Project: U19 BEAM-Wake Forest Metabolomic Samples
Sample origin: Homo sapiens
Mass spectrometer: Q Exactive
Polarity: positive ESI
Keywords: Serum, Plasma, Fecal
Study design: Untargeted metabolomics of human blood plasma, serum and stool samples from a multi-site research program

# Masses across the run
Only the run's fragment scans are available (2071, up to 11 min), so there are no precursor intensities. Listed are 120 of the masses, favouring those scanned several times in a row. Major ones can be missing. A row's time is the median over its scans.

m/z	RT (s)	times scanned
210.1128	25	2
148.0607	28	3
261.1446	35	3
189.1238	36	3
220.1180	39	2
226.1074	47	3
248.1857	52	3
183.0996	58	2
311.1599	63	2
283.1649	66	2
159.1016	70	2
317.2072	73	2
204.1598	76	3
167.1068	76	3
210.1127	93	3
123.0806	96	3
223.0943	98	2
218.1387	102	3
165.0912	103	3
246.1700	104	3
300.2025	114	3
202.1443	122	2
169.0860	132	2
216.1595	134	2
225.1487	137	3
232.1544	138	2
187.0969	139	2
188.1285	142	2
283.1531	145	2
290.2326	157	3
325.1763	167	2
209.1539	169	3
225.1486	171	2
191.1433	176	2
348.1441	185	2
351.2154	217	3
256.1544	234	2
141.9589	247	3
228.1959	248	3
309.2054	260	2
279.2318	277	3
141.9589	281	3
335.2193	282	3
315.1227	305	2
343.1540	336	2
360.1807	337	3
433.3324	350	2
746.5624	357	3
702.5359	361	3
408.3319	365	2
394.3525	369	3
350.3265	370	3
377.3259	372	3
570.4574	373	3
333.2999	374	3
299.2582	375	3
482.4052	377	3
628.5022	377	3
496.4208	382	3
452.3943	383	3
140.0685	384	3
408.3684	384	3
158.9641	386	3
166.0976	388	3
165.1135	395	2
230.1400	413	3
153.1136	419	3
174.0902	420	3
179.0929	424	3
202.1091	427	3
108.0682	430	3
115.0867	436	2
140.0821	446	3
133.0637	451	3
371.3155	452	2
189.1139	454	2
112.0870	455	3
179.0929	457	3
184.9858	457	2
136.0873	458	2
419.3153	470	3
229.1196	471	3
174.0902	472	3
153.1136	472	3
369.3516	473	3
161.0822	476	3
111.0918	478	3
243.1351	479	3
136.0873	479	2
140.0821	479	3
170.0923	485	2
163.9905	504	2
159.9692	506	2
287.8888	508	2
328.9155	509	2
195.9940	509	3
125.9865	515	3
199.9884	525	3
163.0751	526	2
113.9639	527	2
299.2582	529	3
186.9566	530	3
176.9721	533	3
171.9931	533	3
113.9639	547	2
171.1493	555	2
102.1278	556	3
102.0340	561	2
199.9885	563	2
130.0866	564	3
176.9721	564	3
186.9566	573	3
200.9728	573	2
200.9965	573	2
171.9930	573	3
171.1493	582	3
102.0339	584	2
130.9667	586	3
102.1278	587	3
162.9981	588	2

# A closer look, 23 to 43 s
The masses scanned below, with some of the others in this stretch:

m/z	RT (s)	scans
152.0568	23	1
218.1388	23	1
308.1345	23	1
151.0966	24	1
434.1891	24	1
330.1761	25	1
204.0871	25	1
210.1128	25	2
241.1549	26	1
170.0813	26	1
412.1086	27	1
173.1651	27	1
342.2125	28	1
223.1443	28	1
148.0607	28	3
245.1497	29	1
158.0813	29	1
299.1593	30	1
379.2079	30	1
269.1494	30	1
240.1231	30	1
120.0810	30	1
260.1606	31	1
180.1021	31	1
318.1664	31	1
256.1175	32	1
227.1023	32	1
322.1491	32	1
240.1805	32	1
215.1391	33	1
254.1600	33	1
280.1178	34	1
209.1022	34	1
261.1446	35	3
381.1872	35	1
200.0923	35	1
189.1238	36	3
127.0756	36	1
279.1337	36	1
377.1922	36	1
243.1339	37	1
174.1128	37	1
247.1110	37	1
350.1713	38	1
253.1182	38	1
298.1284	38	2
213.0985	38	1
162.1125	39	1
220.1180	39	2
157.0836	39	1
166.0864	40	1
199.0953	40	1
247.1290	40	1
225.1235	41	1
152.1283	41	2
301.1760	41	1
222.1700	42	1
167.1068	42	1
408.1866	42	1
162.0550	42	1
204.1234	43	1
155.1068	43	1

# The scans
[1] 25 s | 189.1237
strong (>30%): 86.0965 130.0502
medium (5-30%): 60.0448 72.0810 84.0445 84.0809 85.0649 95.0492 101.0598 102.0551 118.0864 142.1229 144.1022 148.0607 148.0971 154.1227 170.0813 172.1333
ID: C8H17N2O3+; most likely C8H16N2O3 as [M+H]+. No structure assigned. This scan alone may not settle the call.

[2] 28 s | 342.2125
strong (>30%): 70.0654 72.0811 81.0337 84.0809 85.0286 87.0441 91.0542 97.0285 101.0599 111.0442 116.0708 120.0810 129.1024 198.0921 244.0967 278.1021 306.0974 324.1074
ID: By mass alone: 129.1024 C6H13N2O+, 120.0810 C8H10N+, 97.0285 C5H5O2+, 84.0809 C5H10N+, 70.0654 C4H8N+.

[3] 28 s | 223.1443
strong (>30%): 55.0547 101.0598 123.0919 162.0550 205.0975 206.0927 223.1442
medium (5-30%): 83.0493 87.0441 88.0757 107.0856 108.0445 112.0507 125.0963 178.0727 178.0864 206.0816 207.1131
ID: Ion formula probably C12H19N2O2+.

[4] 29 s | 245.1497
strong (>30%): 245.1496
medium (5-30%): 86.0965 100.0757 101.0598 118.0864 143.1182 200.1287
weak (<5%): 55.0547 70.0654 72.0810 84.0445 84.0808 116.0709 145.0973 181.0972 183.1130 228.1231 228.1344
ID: The ion is C11H21N2O4+.

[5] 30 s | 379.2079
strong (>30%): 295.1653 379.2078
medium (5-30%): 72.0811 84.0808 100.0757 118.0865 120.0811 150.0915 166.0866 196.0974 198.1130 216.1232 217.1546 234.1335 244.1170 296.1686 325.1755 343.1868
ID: C16H31N2O8+; most likely C16H30N2O8 as [M+H]+. No structure assigned. Class: Carboxylic acids and derivatives.
Candidates for C16H30N2O8 [M+H]+, with the chance of each: 12% CC(C)C(NC(=O)C(NCC(=O)C(O)C(O)C(O)CO)C(C)C)C(=O)O (in silico); 4% CC(C)C(NC(=O)C(NCC1(O)OC(CO)C(O)C1O)C(C)C)C(=O)O (in silico); 84% none of these

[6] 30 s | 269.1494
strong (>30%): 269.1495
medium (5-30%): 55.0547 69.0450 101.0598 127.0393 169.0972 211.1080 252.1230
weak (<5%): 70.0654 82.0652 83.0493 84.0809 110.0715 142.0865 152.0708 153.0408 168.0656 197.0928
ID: Assigned ions: 211.1080 C10H15N2O3+, 169.0972 C8H13N2O2+, 101.0598 C5H9O2+, 69.0450 C3H5N2+. Ion formula probably C13H21N2O4+.

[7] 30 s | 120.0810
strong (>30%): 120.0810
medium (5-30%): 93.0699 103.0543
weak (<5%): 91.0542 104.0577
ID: The ion is C8H10N+.

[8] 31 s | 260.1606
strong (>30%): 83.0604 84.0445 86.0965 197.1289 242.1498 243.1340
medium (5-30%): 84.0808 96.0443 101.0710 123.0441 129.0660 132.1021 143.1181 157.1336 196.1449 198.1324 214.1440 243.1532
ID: C11H22N3O4+; most likely C11H21N3O4 as [M+H]+. No structure assigned. Class: Carboxylic acids and derivatives.
Candidates for C11H21N3O4 [M+H]+, with the chance of each: 10% Gln-Ile, CCC(C)C(NC(=O)C(N)CCC(N)=O)C(=O)O; 6% Gln-Leu, CC(C)CC(NC(=O)C(N)CCC(N)=O)C(=O)O; 84% none of these

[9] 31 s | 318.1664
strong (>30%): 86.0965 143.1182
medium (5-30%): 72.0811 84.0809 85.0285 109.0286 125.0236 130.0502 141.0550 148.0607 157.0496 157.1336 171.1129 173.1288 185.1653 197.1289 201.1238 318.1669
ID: Fragments: 157.0496 C7H9O4+, 143.1182 C7H15N2O+, 86.0965 C5H12N+. C13H24N3O6+; most likely C13H23N3O6 as [M+H]+. No structure assigned.

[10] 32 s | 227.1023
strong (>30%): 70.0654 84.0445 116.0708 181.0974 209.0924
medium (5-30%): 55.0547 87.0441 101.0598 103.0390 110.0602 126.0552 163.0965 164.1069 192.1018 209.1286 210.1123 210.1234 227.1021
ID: Assigned ions: 209.0924 C10H13N2O3+, 116.0708 C5H10NO2+, 84.0445 C4H6NO+, 70.0654 C4H8N+. The ion is C10H15N2O4+.

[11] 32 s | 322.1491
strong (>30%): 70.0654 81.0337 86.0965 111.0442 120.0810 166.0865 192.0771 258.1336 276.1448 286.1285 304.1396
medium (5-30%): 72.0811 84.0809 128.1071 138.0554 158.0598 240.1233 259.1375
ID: C13H24NO8+; most likely C13H23NO8 as [M+H]+. No structure assigned. Class: Carboxylic acids and derivatives.

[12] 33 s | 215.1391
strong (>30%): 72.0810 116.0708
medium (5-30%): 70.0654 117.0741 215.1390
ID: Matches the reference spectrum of Valylproline. Formula C10H18N2O3, ion [M+H]+, structure CC(C)C(N)C(=O)N1CCCC1C(=O)O. Belongs to Organic acids and derivatives > Carboxylic acids and derivatives.

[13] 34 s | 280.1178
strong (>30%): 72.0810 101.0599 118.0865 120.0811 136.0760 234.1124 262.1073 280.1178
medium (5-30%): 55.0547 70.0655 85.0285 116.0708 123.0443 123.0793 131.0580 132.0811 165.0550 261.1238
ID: Peaks explained: 234.1124 C13H16NO3+, 101.0599 C5H9O2+, 72.0810 C4H10N+. The ion is C14H18NO5+.

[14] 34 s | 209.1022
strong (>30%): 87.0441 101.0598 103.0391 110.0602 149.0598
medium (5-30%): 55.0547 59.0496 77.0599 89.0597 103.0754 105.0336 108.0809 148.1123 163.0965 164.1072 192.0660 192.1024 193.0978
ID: The ion is C8H17O6+.

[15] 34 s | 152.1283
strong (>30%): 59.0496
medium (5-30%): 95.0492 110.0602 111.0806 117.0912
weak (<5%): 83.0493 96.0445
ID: C6H18NO3+; most likely C6H14O3 as [M+NH4]+. No structure assigned. Class: Organooxygen compounds.
Candidates for C6H14O3 [M+NH4]+, with the chance of each: 11% poly(propylene glycol) macromolecule, CC(O)COC(C)CO; 7% 1,1'-oxydi-2-propanol, CC(O)COCC(C)O; 82% none of these

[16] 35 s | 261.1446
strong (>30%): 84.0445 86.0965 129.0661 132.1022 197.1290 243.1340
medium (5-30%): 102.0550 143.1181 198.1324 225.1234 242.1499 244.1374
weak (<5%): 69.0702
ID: The ion is C11H21N2O5+. Class: Carboxylic acids and derivatives.

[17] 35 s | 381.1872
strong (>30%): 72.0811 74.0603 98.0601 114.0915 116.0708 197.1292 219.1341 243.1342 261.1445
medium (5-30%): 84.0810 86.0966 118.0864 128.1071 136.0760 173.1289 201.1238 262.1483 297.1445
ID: Assigned product ions: 261.1445 C11H21N2O5+, 219.1341 C9H19N2O4+, 116.0708 C5H10NO2+. C15H29N2O9+; most likely C15H28N2O9 as [M+H]+. No structure assigned.

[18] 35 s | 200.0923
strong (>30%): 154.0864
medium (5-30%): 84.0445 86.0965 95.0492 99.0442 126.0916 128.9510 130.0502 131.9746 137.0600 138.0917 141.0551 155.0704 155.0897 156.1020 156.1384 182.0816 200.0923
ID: The ion is C9H14NO4+.

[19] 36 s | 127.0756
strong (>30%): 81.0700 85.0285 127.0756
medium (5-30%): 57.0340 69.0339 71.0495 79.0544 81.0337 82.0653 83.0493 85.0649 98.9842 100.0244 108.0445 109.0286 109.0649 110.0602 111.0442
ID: The ion is C7H11O2+.

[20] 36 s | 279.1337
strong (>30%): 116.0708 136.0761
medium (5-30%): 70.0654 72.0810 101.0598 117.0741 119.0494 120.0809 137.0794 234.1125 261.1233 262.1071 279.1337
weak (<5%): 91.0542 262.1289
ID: C14H18N2O4, seen as [M+H]+. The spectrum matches tyrosyl-proline, c1(CC(N)C(=O)N2CCCC2C(=O)O)ccc(O)cc1 (MSI level 2).

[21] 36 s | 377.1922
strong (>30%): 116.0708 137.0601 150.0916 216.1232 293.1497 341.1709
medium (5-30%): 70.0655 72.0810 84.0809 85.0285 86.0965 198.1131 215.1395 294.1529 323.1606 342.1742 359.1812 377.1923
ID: Fragment formulas: 341.1709 C16H25N2O6+, 293.1497 C15H21N2O4+, 216.1232 C10H18NO4+. C16H29N2O8+; most likely C16H28N2O8 as [M+H]+. No structure assigned. Class: Carboxylic acids and derivatives.
Candidates for C16H28N2O8 [M+H]+, with the chance of each: 9% CC(C)C(NCC(=O)C(O)C(O)C(O)CO)C(=O)N1CCCC1C(=O)O (in silico); 5% CC(C)C(NCC1(O)OC(CO)C(O)C1O)C(=O)N1CCCC1C(=O)O (in silico); 86% none of these

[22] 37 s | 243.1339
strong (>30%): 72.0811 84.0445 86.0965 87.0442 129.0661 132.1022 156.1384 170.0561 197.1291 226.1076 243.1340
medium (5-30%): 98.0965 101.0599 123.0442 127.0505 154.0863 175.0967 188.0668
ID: Peaks explained: 197.1291 C10H17N2O2+, 86.0965 C5H12N+, 84.0445 C4H6NO+. C11H19N2O4+; most likely C11H18N2O4 as [M+H]+. No structure assigned.
Candidates for C11H18N2O4 [M+H]+, with the chance of each: 7% Pyroglutamylleucine, CC(C)CC(NC(=O)C1CCC(=O)N1)C(=O)O; 5% PyroglutamylIsoleucine, CCC(C)C(NC(=O)C1CCC(=O)N1)C(=O)O; 88% none of these

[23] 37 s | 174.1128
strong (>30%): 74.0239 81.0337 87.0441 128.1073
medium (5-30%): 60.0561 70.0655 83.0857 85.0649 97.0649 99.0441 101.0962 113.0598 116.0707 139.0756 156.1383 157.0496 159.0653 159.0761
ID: Fragments: 128.1073 C7H14NO+, 87.0441 C4H7O2+, 81.0337 C5H5O+, 74.0239 C2H4NO2+. C8H16NO3+; most likely C8H15NO3 as [M+H]+. No structure assigned.
Candidates for C8H15NO3 [M+H]+, with the chance of each: 13% 2-amino-4-oxooctanoic acid, CCCCC(=O)CC(N)C(=O)O; 5% CC(C)CC(=O)CC(N)C(=O)O (in silico); 82% none of these

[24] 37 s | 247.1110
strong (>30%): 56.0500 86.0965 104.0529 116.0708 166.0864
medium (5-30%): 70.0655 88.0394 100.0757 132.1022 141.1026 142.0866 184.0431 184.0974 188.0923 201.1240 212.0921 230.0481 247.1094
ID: [M+H]+ of C10H18N2O3S; a weak lead is Methionylproline, CSCCC(N)C(=O)N1CCCC1C(=O)O or something close to it. Class: Carboxylic acids and derivatives.

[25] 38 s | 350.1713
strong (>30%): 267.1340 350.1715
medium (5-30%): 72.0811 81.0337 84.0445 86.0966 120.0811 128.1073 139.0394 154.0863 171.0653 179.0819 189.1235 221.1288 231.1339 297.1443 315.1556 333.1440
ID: Ion formula probably C17H24N3O5+.

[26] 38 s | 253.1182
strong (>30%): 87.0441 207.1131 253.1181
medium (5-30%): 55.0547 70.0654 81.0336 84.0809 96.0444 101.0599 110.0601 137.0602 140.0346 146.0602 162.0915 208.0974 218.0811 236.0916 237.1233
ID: C12H17N2O4+; most likely C12H16N2O4 as [M+H]+. No structure assigned.

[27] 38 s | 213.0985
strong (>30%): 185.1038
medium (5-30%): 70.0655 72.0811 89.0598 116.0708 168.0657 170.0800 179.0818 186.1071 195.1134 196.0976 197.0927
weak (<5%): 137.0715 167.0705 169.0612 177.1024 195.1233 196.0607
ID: C8H13N4O3+; most likely C8H12N4O3 as [M+H]+. No structure assigned.
Candidates for C8H12N4O3 [M+H]+, with the chance of each: 48% CN(C=O)c1c(N)n(C)c(=O)n(C)c1=O; 52% none of these

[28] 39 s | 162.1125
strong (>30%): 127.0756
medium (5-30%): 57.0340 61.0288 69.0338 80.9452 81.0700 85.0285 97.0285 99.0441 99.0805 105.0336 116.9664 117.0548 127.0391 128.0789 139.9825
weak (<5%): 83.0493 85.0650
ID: C7H16NO3+; most likely C7H12O3 as [M+NH4]+. No structure assigned.

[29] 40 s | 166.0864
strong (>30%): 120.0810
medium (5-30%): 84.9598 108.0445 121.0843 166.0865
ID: Assigned ions: 120.0810 C8H10N+, 108.0445 C6H6NO+. The ion is C9H12NO2+.

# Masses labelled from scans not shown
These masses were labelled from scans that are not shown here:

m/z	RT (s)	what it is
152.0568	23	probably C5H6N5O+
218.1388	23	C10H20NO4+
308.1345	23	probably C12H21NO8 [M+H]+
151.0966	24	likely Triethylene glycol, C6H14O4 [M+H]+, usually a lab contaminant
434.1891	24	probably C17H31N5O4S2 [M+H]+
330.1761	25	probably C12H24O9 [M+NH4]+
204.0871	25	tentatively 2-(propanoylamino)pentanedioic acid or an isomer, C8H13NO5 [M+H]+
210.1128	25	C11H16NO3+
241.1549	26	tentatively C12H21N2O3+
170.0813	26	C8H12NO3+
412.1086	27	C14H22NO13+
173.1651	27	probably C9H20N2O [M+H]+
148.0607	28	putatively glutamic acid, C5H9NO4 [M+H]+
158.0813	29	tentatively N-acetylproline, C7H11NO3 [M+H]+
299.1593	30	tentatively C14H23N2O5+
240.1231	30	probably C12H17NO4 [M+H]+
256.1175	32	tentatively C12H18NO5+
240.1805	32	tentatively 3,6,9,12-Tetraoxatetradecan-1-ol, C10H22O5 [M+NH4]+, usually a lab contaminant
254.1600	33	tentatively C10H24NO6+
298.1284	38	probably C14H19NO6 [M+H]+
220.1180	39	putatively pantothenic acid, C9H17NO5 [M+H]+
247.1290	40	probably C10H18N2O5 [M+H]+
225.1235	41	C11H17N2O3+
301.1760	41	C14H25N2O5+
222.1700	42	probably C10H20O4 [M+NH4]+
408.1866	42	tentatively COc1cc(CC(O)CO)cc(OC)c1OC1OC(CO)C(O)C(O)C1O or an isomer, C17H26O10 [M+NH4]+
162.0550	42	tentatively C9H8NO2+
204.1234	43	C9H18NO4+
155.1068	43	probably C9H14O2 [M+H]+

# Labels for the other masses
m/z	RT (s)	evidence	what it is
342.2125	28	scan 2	unknown
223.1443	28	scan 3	tentatively C12H19N2O2+
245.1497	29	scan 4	C11H21N2O4+
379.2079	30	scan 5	probably C16H30N2O8 [M+H]+
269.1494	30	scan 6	tentatively C13H21N2O4+
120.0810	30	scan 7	C8H10N+
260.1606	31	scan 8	probably C11H21N3O4 [M+H]+
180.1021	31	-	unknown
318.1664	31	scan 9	probably C13H23N3O6 [M+H]+
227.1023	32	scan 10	C10H15N2O4+
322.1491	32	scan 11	probably C13H23NO8 [M+H]+
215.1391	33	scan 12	putatively Valylproline, C10H18N2O3 [M+H]+
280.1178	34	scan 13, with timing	probably [M+H-H2O]+ of the molecule that gives 298.1284 (C14H19NO6)
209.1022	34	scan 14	C8H17O6+
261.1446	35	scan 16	C11H21N2O5+
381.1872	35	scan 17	probably C15H28N2O9 [M+H]+
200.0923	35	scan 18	C9H14NO4+
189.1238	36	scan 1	probably C8H16N2O3 [M+H]+
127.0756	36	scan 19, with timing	probably [M+H-H2O]+ of the molecule that gives 162.1125 (C7H12O3)
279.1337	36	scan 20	putatively tyrosyl-proline, C14H18N2O4 [M+H]+
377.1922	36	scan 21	probably C16H28N2O8 [M+H]+
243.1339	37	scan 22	probably C11H18N2O4 [M+H]+
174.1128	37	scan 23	probably C8H15NO3 [M+H]+
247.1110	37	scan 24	tentatively Methionylproline or an isomer, C10H18N2O3S [M+H]+
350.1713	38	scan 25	tentatively C17H24N3O5+
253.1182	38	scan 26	probably C12H16N2O4 [M+H]+
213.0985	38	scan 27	probably C8H12N4O3 [M+H]+
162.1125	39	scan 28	probably C7H12O3 [M+NH4]+
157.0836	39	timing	probably [M+Na]+ of the molecule that gives 152.1283 (C6H14O3)
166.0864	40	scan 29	C9H12NO2+
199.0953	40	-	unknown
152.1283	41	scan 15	probably C6H14O3 [M+NH4]+
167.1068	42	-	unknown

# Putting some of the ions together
- At 38 s, 2 masses probably come from one molecule, C14H19NO6: 298.1284 [M+H]+ and 280.1178 [M+H-H2O]+.
- At 39 s, 2 masses probably come from one molecule, C7H12O3: 162.1125 [M+NH4]+ and 127.0756 [M+H-H2O]+.
- At 41 s, 2 masses probably come from one molecule, C6H14O3: 152.1283 [M+NH4]+ and 157.0836 [M+Na]+.